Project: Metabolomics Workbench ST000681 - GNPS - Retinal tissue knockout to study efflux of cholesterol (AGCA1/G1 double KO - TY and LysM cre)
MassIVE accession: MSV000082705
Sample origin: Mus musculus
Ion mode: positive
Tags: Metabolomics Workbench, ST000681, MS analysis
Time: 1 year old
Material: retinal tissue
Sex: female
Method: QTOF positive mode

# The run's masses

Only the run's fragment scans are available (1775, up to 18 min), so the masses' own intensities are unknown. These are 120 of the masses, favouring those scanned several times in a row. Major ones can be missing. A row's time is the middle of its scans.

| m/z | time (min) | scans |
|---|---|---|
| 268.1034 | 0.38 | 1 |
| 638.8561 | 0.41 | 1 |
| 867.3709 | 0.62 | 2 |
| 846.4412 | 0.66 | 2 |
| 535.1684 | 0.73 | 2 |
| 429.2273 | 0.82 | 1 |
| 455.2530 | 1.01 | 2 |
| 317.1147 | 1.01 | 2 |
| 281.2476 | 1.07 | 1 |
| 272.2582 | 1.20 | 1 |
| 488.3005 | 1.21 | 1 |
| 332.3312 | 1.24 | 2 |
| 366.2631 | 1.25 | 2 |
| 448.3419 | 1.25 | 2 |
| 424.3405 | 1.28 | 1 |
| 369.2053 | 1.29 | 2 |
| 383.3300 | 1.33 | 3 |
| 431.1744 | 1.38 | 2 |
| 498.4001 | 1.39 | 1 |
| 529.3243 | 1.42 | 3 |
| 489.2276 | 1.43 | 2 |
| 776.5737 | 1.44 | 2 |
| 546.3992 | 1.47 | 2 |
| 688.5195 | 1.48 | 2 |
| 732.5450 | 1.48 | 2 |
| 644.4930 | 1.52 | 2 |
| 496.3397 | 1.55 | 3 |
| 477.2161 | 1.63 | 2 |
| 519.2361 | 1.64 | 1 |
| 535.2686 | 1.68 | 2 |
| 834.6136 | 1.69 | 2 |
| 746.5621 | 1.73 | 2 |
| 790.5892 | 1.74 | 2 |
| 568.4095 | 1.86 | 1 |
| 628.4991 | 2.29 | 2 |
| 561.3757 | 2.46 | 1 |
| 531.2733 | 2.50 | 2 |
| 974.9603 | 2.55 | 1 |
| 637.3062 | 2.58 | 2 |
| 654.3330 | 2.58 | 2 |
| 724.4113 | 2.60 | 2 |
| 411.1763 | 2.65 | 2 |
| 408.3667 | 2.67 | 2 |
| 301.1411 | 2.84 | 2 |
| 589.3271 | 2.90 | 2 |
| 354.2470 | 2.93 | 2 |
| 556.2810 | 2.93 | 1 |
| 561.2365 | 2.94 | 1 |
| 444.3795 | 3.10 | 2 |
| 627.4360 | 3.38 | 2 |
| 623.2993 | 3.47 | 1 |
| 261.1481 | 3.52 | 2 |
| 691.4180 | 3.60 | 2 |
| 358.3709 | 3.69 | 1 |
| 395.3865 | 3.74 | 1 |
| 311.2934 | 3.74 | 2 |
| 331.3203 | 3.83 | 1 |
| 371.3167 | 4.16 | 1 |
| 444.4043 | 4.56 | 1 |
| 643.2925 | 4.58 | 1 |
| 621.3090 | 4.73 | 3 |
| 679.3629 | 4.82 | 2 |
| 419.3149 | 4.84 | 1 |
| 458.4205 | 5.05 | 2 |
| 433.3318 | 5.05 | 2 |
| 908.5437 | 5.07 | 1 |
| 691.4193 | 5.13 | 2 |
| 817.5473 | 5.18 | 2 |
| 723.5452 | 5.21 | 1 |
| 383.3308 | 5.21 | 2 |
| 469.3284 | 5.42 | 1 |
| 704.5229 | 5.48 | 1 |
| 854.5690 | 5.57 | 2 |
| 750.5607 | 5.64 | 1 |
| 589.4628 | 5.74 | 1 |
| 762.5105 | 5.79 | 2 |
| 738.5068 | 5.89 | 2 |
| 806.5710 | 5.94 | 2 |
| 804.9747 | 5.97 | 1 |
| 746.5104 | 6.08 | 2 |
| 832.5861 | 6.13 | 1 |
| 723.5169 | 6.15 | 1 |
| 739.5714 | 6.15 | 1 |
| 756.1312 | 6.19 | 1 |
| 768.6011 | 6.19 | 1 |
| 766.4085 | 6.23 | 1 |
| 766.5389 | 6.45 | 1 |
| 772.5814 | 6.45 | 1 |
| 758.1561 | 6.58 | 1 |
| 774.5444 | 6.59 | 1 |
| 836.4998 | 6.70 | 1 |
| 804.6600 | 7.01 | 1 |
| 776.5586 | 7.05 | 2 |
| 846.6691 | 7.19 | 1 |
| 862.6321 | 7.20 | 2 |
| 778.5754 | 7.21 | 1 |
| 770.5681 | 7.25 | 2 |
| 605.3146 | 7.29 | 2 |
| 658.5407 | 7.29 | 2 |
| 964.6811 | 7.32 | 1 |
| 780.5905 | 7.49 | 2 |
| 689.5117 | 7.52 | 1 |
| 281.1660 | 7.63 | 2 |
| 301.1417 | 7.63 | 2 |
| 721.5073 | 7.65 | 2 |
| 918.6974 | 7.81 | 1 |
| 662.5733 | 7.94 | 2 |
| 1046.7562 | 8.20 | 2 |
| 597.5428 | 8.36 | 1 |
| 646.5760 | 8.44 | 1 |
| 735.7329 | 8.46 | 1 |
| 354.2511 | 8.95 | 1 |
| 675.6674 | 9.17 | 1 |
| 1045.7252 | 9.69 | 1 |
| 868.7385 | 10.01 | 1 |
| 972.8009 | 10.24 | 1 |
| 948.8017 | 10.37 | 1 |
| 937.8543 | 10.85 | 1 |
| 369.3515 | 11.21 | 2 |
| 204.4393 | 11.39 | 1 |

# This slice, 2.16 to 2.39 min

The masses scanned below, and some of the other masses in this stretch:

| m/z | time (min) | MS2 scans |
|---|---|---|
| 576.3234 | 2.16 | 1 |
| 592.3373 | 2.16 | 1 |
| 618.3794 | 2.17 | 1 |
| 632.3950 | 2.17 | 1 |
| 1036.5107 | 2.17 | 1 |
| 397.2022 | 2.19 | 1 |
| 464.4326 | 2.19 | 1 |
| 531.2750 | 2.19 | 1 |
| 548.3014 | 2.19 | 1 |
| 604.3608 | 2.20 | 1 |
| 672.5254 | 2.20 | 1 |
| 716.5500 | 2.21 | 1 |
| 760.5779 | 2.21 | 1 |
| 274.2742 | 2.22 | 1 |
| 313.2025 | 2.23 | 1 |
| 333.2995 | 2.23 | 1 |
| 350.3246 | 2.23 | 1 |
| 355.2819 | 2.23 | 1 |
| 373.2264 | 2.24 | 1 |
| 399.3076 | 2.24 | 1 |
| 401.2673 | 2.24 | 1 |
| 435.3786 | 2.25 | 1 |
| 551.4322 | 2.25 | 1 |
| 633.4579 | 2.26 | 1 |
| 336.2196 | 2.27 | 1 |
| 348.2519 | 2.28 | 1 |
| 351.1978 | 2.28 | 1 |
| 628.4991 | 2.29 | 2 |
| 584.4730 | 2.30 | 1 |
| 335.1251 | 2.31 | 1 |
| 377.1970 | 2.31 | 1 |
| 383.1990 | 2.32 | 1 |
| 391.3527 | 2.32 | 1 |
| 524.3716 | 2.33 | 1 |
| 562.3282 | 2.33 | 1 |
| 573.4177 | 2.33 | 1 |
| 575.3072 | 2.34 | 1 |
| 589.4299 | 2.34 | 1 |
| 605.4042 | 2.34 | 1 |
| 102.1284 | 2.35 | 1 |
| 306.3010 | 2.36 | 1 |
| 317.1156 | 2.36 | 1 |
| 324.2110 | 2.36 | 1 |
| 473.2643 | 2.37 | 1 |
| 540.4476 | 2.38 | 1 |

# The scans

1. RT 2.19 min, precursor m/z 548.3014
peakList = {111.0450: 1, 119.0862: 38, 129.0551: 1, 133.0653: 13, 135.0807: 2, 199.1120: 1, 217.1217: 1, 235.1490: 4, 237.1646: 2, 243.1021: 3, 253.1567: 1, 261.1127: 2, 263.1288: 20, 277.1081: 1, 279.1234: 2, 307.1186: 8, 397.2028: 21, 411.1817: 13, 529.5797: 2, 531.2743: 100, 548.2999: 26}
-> Likely formula C33H38O6 ([M+NH4]+, ion C33H42NO6+).
Peak formulas, by exact mass:
119.0862 C9H11+
133.0653 C9H9O+
235.1490 C18H19+
263.1288 C15H19O4+
307.1186 C16H19O6+
397.2028 C24H29O5+
411.1817 C24H27O6+
531.2743 C33H39O6+ (NH3 lost)
548.2999 C33H42NO6+ (precursor)

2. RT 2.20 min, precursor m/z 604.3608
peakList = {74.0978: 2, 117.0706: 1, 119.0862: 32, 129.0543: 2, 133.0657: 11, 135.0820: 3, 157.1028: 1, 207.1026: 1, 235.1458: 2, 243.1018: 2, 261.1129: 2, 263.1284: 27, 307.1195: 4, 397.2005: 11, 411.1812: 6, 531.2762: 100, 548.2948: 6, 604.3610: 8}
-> Ranked ion formulas (unconfirmed): C30H55NO9P+ 0.29. By mass alone: 119.0862 C9H11+.

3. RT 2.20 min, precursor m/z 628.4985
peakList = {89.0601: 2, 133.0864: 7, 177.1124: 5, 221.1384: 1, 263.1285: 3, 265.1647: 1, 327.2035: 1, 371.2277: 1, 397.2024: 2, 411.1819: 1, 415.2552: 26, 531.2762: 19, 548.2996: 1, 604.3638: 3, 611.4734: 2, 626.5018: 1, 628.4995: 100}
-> Likely formula C32H66O10 ([M+NH4]+, ion C32H70NO10+).
Peak formulas, by exact mass:
89.0601 C4H9O2+
133.0864 C6H13O3+
177.1124 C8H17O4+
221.1384 C10H21O5+
263.1285 C15H19O4+
371.2277 C16H35O9+
415.2552 C18H39O10+
611.4734 C32H67O10+ (NH3 lost)
628.4995 C32H70NO10+ (precursor)
Chance of each structure for C32H66O10 [M+NH4]+:
CCCCCCCCCCCCCCOCCOCCOCCOCCOCCOCCOCCOCCOCCO: 0.21
CCCCCCCCCCCCC(C)OCCOCCOCCOCCOCCOCCOCCOCCOCCO (in silico): 0.03
not listed: 0.76

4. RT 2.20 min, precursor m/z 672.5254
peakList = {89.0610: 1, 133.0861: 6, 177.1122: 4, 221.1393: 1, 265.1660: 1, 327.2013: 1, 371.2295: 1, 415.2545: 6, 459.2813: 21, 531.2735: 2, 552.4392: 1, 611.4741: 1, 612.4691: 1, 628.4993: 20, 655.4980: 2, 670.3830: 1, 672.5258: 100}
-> Ion formula probably C34H74NO11+.
Peak formulas, by exact mass:
89.0610 C4H9O2+
133.0861 C6H13O3+
177.1122 C8H17O4+
221.1393 C10H21O5+
371.2295 C16H35O9+
415.2545 C18H39O10+
459.2813 C20H43O11+
655.4980 C34H71O11+ (NH3 lost)
672.5258 C34H74NO11+ (precursor)
Chance of each structure for C34H70O11 [M+NH4]+:
CCCCCCCCCCCCCCOCCOCCOCCOCCOCCOCCOCCOCCOCCOCCO: 0.49
not listed: 0.51

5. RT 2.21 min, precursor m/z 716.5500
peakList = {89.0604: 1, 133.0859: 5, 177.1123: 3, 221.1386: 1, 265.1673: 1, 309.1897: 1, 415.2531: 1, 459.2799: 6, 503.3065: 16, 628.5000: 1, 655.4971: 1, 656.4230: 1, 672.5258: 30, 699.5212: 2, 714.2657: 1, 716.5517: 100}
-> Ion formula probably C36H78NO12+.
Peak formulas, by exact mass:
133.0859 C6H13O3+
177.1123 C8H17O4+
459.2799 C20H43O11+
503.3065 C22H47O12+
716.5517 C36H78NO12+ (precursor)

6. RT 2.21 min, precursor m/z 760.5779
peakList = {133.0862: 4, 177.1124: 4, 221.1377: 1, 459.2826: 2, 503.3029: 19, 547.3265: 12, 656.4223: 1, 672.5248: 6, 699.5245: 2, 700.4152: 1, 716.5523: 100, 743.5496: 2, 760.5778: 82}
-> Ion formula probably C38H82NO13+. A better scan would help confirm this.

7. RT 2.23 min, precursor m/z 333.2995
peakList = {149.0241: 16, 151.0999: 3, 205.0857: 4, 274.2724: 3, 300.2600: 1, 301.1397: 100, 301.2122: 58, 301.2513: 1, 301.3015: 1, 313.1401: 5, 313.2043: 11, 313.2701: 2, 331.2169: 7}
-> The ion is C19H41O4+. This ion alone may not settle the call. Much of the strong signal is not assigned to this ion.

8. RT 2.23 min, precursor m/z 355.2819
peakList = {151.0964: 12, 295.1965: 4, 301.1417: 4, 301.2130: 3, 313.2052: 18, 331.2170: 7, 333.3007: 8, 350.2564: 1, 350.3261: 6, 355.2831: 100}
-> Ion formula probably C19H40NaO4+.

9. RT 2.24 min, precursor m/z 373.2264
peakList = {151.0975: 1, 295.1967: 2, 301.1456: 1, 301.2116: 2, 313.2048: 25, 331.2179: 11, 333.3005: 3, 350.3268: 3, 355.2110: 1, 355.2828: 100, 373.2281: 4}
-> Precursor loses C2H2O to 331.2179, C2H4O2 to 313.2048.

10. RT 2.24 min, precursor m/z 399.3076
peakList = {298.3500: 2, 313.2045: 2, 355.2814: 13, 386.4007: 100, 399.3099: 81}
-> Ion formula probably C21H44NaO5+. A better scan would help confirm this. Much of the strong signal is not assigned to this ion.

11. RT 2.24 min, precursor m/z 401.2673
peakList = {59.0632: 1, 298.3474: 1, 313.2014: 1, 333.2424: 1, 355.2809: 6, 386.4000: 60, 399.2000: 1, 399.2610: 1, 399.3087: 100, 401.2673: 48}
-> Ion formula probably C23H38NaO4+. This ion alone may not settle the call. Much of the strong signal is not assigned to this ion.

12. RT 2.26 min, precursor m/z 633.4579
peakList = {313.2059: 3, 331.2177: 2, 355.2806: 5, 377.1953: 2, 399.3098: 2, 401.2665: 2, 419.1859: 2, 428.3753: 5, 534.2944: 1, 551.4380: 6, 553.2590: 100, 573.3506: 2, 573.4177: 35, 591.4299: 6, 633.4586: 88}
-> Comes out with scan 3, and the two masses fit one molecule, C32H66O10, as [M+NH4]+ there and [M+Na]+ here. So this ion is probably C32H66NaO10+.

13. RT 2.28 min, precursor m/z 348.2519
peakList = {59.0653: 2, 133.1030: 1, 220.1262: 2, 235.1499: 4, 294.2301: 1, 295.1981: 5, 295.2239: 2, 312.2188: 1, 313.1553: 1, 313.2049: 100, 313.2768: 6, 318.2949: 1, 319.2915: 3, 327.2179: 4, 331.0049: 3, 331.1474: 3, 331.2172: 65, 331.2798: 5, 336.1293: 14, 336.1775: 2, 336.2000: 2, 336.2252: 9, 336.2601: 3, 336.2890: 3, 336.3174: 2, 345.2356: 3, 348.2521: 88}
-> Ion formula probably C21H34NO3+. A better scan would help confirm this.

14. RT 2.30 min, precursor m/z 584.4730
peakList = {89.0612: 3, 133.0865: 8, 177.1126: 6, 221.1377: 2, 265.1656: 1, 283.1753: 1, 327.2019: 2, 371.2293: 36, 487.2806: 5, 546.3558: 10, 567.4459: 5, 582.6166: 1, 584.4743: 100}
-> [M+NH4]+ of C30H62O9; a weak lead is CCCCCCCCCCCCCCOCCOCCOCCOCCOCCOCCOCCOCCO or something close to it.
Peak formulas, by exact mass:
133.0865 C6H13O3+
177.1126 C8H17O4+
221.1377 C10H21O5+
327.2019 C14H31O8+
371.2293 C16H35O9+
567.4459 C30H63O9+ (NH3 lost)
584.4743 C30H66NO9+ (precursor)
Chance of each structure for C30H62O9 [M+NH4]+:
CCCCCCCCCCCCCCOCCOCCOCCOCCOCCOCCOCCOCCO: 0.39
CCCCCCCCCCCCC(C)OCCOCCOCCOCCOCCOCCOCCOCCO (in silico): 0.05
not listed: 0.56

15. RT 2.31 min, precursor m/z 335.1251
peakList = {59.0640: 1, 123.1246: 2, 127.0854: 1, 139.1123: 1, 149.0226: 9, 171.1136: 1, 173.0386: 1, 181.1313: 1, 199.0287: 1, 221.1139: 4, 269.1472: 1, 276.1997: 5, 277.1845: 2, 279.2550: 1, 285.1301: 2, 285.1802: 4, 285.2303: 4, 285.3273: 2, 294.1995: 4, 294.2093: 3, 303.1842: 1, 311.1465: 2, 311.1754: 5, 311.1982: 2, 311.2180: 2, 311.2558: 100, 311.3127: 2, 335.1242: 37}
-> The ion is C19H20NaO4+. This ion alone may not settle the call. Much of the strong signal is not assigned to this ion.

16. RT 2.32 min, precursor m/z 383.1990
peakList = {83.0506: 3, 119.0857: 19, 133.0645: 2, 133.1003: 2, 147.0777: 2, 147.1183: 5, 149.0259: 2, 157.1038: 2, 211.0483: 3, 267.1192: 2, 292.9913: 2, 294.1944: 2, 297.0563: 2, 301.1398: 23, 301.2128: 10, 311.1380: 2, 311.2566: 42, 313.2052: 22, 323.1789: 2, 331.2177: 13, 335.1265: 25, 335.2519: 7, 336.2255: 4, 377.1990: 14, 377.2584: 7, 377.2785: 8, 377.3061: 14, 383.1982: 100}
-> By mass alone: 147.1183 C11H15+, 119.0857 C9H11+.

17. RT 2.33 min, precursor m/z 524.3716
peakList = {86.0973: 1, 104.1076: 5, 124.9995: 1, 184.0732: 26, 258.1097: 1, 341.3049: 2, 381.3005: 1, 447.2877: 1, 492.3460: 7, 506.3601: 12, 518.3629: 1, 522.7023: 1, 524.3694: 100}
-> Fragments are those of a lysophosphatidylcholine. Mass fits LPC 18:0, C26H54NO7P, as [M+H]+.
Peak formulas, by exact mass:
104.1076 C5H14NO+
124.9995 C2H6O4P+
184.0732 C5H15NO4P+
341.3049 C21H41O3+
492.3460 C25H51NO6P+ (CH4O lost)
506.3601 C26H53NO6P+ (H2O lost)
524.3694 C26H55NO7P+ (precursor)

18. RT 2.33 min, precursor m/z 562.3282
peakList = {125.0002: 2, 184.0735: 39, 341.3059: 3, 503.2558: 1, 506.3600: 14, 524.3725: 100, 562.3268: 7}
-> Appears at about the same time as scan 17, and together they fit one molecule, C26H54NO7P, as [M+H]+ there and [M+K]+ here. So this ion is probably C26H54KNO7P+.

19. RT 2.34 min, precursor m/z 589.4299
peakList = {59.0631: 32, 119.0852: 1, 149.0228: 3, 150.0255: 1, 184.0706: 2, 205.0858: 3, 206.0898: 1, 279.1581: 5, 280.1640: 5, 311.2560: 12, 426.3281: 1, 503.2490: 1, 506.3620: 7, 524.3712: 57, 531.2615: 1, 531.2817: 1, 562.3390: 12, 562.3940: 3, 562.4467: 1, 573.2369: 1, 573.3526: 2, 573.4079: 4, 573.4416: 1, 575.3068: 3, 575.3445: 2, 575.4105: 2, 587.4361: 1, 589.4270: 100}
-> Elutes with scan 14, and the two masses fit one molecule, C30H62O9, as [M+NH4]+ there and [M+Na]+ here. The ion is then C30H62NaO9+.
Peak formulas, by exact mass:
149.0228 C8H5O3+
205.0858 C12H13O3+
311.2560 C17H36NaO3+
589.4270 C30H62NaO9+ (precursor)

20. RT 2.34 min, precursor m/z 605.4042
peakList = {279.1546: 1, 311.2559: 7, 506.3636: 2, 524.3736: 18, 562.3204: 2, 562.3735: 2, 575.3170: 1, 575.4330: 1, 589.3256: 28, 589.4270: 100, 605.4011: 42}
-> Appears at about the same time as scan 14, and the two masses fit one molecule, C30H62O9, as [M+NH4]+ there and [M+K]+ here. So this ion is probably C30H62KO9+.

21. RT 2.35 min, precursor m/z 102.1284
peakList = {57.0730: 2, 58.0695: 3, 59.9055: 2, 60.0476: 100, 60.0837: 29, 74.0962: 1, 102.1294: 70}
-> Ion formula probably C6H16N+. Much of the strong signal is not assigned to this ion.

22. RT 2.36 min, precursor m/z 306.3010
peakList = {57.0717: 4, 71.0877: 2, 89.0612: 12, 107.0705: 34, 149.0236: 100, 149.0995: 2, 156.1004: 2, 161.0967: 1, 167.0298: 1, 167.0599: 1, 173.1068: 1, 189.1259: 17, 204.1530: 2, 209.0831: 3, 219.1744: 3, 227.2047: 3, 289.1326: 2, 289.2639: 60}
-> Likely formula C17H36O3 ([M+NH4]+, ion C17H40NO3+).

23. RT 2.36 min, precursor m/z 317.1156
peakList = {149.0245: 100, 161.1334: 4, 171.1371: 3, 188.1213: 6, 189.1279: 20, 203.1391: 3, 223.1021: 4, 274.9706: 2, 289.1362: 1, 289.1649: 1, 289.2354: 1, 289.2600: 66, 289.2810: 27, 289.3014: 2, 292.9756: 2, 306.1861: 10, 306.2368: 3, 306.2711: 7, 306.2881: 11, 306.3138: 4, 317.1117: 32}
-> [M+K]+ of C16H22O4; probably Dibutyl phthalate, CCCCOC(=O)c1ccccc1C(=O)OCCCC or a near isomer. A better scan would help confirm this.
Peak formulas, by exact mass:
149.0245 C8H5O3+
161.1334 C12H17+
189.1279 C13H17O+

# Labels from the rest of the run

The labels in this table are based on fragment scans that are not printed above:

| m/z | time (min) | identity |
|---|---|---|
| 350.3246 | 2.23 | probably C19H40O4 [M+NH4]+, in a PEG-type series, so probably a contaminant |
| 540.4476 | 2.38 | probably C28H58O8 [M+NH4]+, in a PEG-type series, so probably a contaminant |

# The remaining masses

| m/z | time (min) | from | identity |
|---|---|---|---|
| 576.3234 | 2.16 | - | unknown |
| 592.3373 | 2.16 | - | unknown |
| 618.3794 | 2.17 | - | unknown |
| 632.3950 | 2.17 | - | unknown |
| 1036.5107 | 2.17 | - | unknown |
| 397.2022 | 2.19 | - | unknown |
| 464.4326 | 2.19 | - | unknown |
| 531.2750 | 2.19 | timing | probably [M+H]+ of the molecule that gives 548.3014 (C33H38O6) |
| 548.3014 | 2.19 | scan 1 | probably C33H38O6 [M+NH4]+ |
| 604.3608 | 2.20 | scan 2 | unknown |
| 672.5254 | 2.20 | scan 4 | tentatively C34H74NO11+, in a PEG-type series, so probably a contaminant |
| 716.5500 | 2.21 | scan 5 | tentatively C36H78NO12+, in a PEG-type series, so probably a contaminant |
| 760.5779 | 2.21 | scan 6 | tentatively C38H82NO13+, in a PEG-type series, so probably a contaminant |
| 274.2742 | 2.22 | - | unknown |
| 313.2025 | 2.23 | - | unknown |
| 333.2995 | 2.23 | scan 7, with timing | probably [M+H]+ of the molecule that gives 350.3246 (C19H40O4), in a PEG-type series, so probably a contaminant |
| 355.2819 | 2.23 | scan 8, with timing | probably [M+Na]+ of the molecule that gives 350.3246 (C19H40O4), in a PEG-type series, so probably a contaminant |
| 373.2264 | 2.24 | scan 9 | unknown |
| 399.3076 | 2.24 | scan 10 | tentatively C21H44NaO5+ (the spectrum may be mixed) |
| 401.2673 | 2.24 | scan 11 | tentatively C23H38NaO4+ (the spectrum may be mixed), in a PEG-type series, so probably a contaminant |
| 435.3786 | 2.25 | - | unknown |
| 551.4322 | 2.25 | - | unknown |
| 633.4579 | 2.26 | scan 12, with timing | probably [M+Na]+ of the molecule that gives 628.4991 (C32H66O10), in a PEG-type series, so probably a contaminant |
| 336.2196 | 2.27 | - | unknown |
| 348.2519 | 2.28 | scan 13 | tentatively C21H34NO3+ |
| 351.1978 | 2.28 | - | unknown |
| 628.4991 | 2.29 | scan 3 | probably C32H66O10 [M+NH4]+, in a PEG-type series, so probably a contaminant |
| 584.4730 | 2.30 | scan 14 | tentatively CCCCCCCCCCCCCCOCCOCCOCCOCCOCCOCCOCCOCCO or an isomer, C30H62O9 [M+NH4]+, usually a lab contaminant |
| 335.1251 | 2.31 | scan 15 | probably C19H20NaO4+ (the spectrum may be mixed) |
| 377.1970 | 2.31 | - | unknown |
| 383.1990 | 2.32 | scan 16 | unknown |
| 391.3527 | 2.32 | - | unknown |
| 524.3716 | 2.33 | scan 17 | LPC 18:0, C26H54NO7P [M+H]+ |
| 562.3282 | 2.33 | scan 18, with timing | probably [M+K]+ of the molecule that gives 524.3716 (LPC 18:0) |
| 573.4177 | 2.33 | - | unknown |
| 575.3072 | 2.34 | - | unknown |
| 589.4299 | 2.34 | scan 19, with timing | probably [M+Na]+ of the molecule that gives 584.4730 (tentatively CCCCCCCCCCCCCCOCCOCCOCCOCCOCCOCCOCCOCCO or an isomer), usually a lab contaminant |
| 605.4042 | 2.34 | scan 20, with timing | probably [M+K]+ of the molecule that gives 584.4730 (tentatively CCCCCCCCCCCCCCOCCOCCOCCOCCOCCOCCOCCOCCO or an isomer), usually a lab contaminant |
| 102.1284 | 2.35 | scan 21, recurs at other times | tentatively C6H16N+ (the spectrum may be mixed) (perhaps background, or a peak's tail) |
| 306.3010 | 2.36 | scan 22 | probably C17H36O3 [M+NH4]+ |
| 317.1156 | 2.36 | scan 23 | likely Dibutyl phthalate or an isomer, C16H22O4 [M+K]+, usually a lab contaminant |
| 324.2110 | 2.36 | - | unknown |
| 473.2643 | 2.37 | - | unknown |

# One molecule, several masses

- At 2.19 min, 2 masses probably come from one molecule, C33H38O6: 548.3014 [M+NH4]+ and 531.2750 [M+H]+.
- At 2.23 min, 3 masses probably come from one molecule, C19H40O4, in a PEG-type series, so probably a contaminant: 350.3246 [M+NH4]+, 333.2995 [M+H]+ and 355.2819 [M+Na]+.
- At 2.29 min, 2 masses probably come from one molecule, C32H66O10, in a PEG-type series, so probably a contaminant: 628.4991 [M+NH4]+ and 633.4579 [M+Na]+.
- At 2.30 min, 3 masses probably come from one molecule, tentatively CCCCCCCCCCCCCCOCCOCCOCCOCCOCCOCCOCCOCCO or an isomer (C30H62O9), usually a lab contaminant: 584.4730 [M+NH4]+, 589.4299 [M+Na]+ and 605.4042 [M+K]+.
- At 2.33 min, 2 masses probably come from one molecule, LPC 18:0 (C26H54NO7P): 524.3716 [M+H]+ and 562.3282 [M+K]+.